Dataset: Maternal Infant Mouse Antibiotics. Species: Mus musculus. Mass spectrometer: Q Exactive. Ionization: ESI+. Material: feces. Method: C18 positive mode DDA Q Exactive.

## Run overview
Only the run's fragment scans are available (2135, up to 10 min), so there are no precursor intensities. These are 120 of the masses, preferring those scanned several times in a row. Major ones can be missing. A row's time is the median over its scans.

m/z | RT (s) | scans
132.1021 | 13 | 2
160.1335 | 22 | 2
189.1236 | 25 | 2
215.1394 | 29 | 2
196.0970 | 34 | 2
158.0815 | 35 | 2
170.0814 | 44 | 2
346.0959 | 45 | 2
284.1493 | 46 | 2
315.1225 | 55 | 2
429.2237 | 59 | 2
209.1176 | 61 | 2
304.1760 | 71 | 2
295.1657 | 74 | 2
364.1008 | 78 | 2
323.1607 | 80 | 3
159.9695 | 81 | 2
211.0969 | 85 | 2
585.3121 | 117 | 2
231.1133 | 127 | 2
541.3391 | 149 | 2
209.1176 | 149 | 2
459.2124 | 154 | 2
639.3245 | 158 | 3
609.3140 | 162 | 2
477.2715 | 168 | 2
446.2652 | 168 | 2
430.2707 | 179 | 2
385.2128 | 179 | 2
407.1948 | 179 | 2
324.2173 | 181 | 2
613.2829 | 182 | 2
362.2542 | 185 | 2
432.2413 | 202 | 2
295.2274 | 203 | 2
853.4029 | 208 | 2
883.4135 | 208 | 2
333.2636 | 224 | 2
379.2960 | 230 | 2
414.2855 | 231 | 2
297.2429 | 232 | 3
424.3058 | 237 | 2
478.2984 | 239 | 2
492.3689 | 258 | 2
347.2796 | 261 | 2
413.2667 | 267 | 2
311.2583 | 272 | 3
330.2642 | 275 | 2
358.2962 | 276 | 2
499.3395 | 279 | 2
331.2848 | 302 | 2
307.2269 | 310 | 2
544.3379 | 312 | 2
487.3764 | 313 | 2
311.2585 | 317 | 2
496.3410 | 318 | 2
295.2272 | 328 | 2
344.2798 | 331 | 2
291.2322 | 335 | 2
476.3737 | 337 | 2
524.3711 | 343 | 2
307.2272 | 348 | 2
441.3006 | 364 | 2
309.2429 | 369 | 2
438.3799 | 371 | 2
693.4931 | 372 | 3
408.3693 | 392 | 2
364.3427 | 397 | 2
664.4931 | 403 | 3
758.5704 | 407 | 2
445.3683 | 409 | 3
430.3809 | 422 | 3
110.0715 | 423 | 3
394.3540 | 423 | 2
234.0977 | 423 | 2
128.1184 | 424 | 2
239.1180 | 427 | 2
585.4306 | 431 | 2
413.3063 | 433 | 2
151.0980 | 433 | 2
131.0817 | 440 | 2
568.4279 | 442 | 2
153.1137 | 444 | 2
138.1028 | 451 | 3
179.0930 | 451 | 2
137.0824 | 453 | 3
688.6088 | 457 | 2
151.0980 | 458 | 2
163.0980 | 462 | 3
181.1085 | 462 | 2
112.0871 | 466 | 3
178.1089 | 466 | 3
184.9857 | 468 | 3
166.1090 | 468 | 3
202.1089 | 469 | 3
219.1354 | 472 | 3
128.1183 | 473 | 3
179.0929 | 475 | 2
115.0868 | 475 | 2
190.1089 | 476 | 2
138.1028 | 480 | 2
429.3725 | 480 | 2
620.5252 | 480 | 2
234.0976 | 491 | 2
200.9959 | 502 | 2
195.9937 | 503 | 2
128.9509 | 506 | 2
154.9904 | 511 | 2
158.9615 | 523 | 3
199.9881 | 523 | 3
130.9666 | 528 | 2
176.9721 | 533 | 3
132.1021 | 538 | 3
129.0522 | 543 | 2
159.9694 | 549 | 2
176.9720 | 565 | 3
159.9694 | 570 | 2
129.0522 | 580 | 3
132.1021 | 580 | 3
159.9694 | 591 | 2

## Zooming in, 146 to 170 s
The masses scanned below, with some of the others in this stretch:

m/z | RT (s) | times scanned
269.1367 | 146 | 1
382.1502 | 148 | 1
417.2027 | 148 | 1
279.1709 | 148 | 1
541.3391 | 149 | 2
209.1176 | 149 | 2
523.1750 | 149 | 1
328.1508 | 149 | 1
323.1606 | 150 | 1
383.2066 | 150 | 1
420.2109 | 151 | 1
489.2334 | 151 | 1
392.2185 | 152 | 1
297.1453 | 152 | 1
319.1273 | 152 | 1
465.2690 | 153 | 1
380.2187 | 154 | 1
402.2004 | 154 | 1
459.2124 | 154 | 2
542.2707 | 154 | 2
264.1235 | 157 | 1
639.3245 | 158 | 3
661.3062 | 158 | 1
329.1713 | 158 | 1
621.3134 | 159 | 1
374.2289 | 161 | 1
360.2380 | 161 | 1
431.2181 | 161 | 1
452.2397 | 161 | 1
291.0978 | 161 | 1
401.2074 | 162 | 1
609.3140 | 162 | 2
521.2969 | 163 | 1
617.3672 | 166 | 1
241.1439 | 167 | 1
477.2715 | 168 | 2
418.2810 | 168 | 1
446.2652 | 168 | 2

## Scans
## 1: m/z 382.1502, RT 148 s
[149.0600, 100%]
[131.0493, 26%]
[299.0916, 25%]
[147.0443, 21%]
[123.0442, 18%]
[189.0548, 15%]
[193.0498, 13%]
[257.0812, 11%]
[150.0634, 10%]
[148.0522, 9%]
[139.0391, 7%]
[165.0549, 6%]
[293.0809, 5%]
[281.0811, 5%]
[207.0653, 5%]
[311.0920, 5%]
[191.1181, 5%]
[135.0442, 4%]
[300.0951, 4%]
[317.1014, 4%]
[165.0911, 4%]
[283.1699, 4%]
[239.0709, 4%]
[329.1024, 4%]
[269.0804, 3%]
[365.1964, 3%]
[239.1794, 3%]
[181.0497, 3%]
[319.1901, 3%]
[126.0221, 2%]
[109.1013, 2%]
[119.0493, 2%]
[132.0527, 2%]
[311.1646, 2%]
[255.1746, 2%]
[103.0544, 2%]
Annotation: Fragments: 299.0916 C17H15O5+, 189.0548 C11H9O3+, 149.0600 C9H9O2+, 147.0443 C9H7O2+, 131.0493 C9H7O+, 123.0442 C7H7O2+. Likely formula C18H20O8 ([M+NH4]+, ion C18H24NO8+). Confidence 0.97.

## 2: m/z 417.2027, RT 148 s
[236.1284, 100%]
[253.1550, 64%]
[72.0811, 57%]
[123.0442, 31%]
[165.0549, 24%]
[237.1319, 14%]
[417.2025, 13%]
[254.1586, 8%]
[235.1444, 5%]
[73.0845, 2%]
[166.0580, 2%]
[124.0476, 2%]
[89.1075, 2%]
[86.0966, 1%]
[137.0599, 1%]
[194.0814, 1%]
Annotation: Fragments: 253.1550 C13H21N2O3+, 236.1284 C13H18NO3+, 72.0811 C4H10N+. Likely formula C22H28N2O6 ([M+H]+, ion C22H29N2O6+). Confidence 0.99. Class: Phenols.
Possible structures for C22H28N2O6 [M+H]+ (probability): O=C(CCc1ccc(O)c(O)c1)NCCCCNC(=O)CCc1ccc(O)c(O)c1 (in silico) 0.20; O=C(CCc1ccc(O)cc1O)NCCCCNC(=O)CCc1ccc(O)cc1O 0.04; other 0.76

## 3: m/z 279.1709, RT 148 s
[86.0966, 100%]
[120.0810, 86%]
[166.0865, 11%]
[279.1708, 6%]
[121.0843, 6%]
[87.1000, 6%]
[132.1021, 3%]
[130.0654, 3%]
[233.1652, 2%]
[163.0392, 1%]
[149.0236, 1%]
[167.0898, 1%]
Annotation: Assigned product ions: 166.0865 C9H12NO2+, 120.0810 C8H10N+, 86.0966 C5H12N+. Putatively H-Leu-Phe-OH (C15H22N2O3, [M+H]+): CC(C)CC(N)C(=O)NC(Cc1ccccc1)C(=O)O The isomer H-Phe-Leu-OH (CC(C)CC(NC(=O)C(N)Cc1ccccc1)C(=O)O) fits about as well.

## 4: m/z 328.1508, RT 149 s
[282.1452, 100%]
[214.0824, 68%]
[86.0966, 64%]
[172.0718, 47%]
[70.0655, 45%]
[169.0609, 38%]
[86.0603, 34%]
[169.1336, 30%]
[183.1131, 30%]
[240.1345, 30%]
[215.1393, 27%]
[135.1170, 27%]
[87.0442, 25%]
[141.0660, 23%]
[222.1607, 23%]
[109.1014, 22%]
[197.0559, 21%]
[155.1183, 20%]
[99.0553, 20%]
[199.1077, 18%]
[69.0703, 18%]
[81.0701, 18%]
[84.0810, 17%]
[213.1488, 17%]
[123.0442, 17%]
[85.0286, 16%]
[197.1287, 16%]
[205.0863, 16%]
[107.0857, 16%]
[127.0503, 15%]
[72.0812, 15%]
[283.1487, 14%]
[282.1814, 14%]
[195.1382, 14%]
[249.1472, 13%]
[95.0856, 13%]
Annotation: Assigned product ions: 282.1452 C13H20N3O4+, 214.0824 C8H12N3O4+. Likely formula C14H21N3O6 ([M+H]+, ion C14H22N3O6+). Confidence 0.77.

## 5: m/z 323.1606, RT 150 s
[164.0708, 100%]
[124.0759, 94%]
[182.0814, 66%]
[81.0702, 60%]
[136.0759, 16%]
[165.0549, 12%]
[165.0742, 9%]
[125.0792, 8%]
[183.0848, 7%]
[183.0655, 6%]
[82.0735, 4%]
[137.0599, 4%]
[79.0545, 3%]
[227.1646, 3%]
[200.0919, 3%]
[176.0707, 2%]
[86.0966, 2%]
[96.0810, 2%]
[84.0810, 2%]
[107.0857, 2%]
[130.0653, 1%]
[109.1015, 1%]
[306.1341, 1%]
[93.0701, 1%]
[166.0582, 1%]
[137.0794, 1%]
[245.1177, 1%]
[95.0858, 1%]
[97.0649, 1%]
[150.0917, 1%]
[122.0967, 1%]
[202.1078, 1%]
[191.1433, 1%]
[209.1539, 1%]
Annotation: Fragments: 182.0814 C9H12NO3+, 165.0549 C9H9O3+, 164.0708 C9H10NO2+, 136.0759 C8H10NO+, 124.0759 C7H10NO+, 81.0702 C6H9+. Ion formula probably C16H23N2O5+. Confidence 0.51.

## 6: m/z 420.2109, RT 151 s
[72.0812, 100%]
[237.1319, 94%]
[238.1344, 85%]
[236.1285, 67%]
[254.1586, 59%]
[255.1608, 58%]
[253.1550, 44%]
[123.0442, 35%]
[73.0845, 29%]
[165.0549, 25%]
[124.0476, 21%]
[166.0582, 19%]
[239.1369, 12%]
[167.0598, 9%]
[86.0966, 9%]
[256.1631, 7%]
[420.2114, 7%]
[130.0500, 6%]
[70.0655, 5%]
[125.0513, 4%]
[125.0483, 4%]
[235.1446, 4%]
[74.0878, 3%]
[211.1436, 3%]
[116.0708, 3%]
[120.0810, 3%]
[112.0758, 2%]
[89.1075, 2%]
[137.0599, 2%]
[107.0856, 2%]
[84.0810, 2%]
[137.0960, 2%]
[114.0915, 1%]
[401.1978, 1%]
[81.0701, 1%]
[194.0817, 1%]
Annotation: Ion formula C19H31N3NaO6+; adduct and structure open. Another ion of the same compound would help confirm this. Confidence 0.93.

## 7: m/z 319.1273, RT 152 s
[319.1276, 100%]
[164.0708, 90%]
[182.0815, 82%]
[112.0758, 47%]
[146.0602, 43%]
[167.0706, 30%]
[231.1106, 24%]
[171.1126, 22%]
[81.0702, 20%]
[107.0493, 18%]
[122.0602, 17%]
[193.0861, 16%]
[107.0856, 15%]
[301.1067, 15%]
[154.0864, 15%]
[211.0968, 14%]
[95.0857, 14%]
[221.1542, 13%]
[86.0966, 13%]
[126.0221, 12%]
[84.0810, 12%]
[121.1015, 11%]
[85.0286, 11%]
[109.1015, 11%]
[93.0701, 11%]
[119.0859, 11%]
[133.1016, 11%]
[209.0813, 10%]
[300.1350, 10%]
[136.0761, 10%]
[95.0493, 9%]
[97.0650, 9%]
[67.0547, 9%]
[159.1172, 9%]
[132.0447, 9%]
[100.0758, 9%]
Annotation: Fragments with one fitting formula: 171.1126 C8H15N2O2+, 167.0706 C9H11O3+, 112.0758 C6H10NO+, 107.0493 C7H7O+, 81.0702 C6H9+.

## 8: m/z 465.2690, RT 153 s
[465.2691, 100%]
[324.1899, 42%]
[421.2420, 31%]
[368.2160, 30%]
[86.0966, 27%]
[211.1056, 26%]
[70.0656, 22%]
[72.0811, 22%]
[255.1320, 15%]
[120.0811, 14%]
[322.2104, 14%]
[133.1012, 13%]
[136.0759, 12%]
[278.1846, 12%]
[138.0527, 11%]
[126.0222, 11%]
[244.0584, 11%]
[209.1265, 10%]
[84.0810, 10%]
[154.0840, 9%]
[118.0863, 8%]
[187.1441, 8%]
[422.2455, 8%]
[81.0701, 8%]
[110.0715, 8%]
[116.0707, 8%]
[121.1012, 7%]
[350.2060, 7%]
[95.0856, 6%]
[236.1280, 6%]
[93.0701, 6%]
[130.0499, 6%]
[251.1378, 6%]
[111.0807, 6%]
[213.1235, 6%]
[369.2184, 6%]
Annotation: Fragment formulas: 421.2420 C19H34N4NaO5+, 368.2160 C16H31N3NaO5+, 324.1899 C14H27N3NaO4+. Likely formula C21H38N4O6 ([M+Na]+, ion C21H38N4NaO6+). Confidence 0.95.

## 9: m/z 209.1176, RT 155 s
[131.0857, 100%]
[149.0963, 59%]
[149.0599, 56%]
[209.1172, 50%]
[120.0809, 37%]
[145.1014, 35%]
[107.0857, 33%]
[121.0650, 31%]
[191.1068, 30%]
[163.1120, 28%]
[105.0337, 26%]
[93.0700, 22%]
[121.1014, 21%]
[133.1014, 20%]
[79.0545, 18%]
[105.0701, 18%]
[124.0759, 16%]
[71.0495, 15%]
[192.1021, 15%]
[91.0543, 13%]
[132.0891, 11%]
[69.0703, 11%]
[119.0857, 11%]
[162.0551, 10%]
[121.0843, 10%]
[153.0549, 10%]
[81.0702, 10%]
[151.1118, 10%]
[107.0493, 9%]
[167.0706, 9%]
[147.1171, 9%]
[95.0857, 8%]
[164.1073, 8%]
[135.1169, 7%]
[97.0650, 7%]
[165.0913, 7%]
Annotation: Fragment formulas: 149.0963 C10H13O+, 131.0857 C10H11+. Formula only (level 4): ion C12H17O3+; adduct uncertain.

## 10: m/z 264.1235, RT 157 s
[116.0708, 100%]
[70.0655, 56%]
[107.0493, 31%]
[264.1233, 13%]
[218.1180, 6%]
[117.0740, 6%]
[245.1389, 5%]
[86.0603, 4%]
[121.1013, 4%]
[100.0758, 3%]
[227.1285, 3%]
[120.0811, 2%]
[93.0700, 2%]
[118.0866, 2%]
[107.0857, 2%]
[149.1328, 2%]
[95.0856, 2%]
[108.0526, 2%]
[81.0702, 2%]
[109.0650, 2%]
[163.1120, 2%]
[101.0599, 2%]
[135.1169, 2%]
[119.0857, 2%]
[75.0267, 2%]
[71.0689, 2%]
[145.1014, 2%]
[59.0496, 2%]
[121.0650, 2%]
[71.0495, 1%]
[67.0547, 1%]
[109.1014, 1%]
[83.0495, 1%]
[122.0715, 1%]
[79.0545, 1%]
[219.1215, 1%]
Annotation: Fragment formulas: 218.1180 C13H16NO2+, 116.0708 C5H10NO2+, 107.0493 C7H7O+, 86.0603 C4H8NO+, 70.0655 C4H8N+. Ion formula C14H18NO4+; adduct and structure open. Confidence 1.00. Class: Carboxylic acids and derivatives.

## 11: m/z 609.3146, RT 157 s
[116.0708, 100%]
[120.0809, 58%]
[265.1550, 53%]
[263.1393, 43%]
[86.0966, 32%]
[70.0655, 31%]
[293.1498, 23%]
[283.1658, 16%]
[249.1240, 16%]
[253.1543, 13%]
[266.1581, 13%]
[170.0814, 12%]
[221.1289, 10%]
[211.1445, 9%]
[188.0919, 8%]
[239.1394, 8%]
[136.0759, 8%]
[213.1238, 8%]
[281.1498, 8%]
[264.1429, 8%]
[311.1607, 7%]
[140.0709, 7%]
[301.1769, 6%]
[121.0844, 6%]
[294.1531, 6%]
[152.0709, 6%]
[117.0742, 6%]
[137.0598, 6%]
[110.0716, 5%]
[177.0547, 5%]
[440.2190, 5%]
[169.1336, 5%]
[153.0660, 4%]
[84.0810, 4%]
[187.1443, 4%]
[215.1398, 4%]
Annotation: Fragment formulas: 265.1550 C14H21N2O3+, 263.1393 C14H19N2O3+, 120.0809 C8H10N+, 116.0708 C5H10NO2+. Likely formula C29H44N4O10 ([M+H]+, ion C29H45N4O10+). Confidence 0.91.

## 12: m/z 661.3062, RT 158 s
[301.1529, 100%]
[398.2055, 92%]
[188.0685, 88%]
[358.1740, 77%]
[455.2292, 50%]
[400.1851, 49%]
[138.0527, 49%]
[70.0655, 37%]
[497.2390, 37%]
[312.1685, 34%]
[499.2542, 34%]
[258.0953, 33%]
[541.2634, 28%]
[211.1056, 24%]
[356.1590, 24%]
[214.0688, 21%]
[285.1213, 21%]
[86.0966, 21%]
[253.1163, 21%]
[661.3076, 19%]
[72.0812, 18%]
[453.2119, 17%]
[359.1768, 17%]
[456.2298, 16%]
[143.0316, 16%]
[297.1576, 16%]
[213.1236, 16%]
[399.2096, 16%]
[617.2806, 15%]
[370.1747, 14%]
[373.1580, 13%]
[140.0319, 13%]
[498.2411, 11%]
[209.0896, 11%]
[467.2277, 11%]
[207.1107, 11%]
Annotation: Assigned product ions: 398.2055 C20H29N3NaO4+, 358.1740 C17H25N3NaO4+, 301.1529 C15H22N2NaO3+, 188.0685 C9H11NNaO2+. Likely formula C30H46N4O11 ([M+Na]+, ion C30H46N4NaO11+). Confidence 0.94.
Possible structures for C30H46N4O11 [M+Na]+ (probability): CC(C)CC(NC(=O)C(NCC(=O)C(O)C(O)C(O)CO)C(C)O)C(=O)NC(Cc1ccccc1)C(=O)N1CCCC1C(=O)O (in silico) 0.15; other 0.85

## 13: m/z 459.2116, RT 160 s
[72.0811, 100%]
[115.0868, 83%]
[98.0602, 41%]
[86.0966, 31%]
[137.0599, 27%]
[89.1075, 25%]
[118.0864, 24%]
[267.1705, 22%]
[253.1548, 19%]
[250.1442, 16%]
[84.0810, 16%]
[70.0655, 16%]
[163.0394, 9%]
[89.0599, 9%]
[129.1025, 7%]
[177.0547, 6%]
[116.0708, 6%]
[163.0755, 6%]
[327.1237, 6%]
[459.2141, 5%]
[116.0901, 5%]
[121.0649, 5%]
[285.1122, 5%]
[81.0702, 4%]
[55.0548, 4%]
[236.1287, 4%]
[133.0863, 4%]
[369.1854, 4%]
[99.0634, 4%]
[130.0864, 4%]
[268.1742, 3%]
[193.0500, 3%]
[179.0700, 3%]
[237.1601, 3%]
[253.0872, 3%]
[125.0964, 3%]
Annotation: Fragments with one fitting formula: 137.0599 C8H9O2+, 115.0868 C5H11N2O+, 98.0602 C5H8NO+, 86.0966 C5H12N+, 72.0811 C4H10N+. Often a marker: 86.0966 (leucine or isoleucine immonium); isomers are possible.

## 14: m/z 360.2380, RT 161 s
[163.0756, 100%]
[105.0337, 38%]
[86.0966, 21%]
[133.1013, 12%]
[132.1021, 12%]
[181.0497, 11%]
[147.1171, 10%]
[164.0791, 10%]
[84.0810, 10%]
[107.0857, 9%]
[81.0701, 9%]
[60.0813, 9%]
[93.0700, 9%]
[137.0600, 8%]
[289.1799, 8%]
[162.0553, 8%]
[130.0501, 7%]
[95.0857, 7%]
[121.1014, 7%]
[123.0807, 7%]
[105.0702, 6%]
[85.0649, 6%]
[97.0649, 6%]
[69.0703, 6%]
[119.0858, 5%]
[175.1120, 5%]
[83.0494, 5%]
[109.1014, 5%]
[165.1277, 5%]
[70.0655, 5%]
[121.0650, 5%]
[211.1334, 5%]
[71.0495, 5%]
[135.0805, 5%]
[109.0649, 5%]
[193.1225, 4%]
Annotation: Ion formula probably C18H34NO6+. Another ion of the same compound would help confirm this. Confidence 0.57.

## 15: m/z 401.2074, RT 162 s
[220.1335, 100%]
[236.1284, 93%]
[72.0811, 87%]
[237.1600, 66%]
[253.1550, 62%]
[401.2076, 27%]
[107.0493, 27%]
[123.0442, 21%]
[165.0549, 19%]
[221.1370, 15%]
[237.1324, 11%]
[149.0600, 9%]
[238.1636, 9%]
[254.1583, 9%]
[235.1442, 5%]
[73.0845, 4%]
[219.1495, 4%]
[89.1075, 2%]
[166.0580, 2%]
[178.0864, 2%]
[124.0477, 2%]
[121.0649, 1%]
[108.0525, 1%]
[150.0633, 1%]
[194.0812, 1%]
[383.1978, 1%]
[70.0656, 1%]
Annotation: Peaks explained: 236.1284 C13H18NO3+, 220.1335 C13H18NO2+, 72.0811 C4H10N+. Ion formula C22H29N2O5+; adduct and structure open. Confidence 0.99. Class: Phenols.

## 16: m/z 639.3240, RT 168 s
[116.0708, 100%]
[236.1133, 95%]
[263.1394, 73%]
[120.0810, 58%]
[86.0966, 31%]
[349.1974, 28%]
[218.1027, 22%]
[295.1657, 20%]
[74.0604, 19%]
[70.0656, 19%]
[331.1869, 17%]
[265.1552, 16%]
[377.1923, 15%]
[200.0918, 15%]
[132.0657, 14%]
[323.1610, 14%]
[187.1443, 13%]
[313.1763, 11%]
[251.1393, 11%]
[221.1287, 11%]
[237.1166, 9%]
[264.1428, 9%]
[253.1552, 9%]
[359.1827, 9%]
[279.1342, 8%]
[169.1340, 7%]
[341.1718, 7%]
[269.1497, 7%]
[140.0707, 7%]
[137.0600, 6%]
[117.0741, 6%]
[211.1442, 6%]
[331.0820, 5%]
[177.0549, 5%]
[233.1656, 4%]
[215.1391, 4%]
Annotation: Comes out with scan 12, and together they fit one molecule, C30H46N4O11, as [M+Na]+ there and [M+H]+ here. The ion is then C30H47N4O11+.
Possible structures for C30H46N4O11 [M+H]+ (probability): CC(C)CC(NC(=O)C(NCC(=O)C(O)C(O)C(O)CO)C(C)O)C(=O)NC(Cc1ccccc1)C(=O)N1CCCC1C(=O)O (in silico) 0.07; CCC(C)C(NC(=O)C(NCC(=O)C(O)C(O)C(O)CO)C(C)O)C(=O)NC(Cc1ccccc1)C(=O)N1CCCC1C(=O)O (in silico) 0.07; other 0.86

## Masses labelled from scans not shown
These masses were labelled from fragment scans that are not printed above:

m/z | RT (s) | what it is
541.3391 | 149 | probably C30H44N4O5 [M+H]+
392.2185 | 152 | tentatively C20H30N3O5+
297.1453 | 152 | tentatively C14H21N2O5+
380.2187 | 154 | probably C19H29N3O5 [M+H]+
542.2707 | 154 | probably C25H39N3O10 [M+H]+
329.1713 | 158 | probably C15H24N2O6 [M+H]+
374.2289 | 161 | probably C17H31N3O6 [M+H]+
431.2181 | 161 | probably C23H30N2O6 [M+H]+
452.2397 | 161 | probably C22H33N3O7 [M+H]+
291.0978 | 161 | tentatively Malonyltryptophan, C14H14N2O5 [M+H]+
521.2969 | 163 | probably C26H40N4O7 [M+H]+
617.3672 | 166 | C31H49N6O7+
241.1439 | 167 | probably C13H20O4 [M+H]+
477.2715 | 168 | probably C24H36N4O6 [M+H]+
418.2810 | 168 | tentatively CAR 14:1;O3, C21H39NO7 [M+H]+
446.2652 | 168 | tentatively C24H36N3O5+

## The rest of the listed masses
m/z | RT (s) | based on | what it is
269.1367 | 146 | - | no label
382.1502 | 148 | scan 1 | probably C18H20O8 [M+NH4]+
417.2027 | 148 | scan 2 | probably C22H28N2O6 [M+H]+
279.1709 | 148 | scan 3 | putatively H-Leu-Phe-OH or an isomer, C15H22N2O3 [M+H]+
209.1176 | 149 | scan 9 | C12H17O3+
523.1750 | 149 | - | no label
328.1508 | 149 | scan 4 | probably C14H21N3O6 [M+H]+
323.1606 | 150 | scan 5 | tentatively C16H23N2O5+
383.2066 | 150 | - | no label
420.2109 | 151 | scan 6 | probably C19H31N3NaO6+
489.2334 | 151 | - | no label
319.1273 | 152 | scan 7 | no label
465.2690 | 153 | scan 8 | probably C21H38N4O6 [M+Na]+
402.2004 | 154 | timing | probably [M+Na]+ of the molecule that gives 380.2187 (C19H29N3O5)
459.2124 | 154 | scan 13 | no label
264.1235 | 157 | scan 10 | C14H18NO4+
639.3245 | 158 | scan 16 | probably C30H46N4O11 [M+H]+
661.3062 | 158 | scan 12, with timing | probably [M+Na]+ of the molecule that gives 639.3245 (C30H46N4O11)
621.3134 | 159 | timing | probably [M+H-H2O]+ of the molecule that gives 639.3245 (C30H46N4O11)
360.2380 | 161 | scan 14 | tentatively C18H34NO6+
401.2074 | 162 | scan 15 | C22H29N2O5+
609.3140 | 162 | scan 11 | probably C29H44N4O10 [M+H]+

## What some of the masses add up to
- At 154 s, 2 masses probably come from one molecule, C19H29N3O5: 380.2187 [M+H]+ and 402.2004 [M+Na]+.
- At 158 s, 3 masses probably come from one molecule, C30H46N4O11: 639.3245 [M+H]+, 661.3062 [M+Na]+ and 621.3134 [M+H-H2O]+.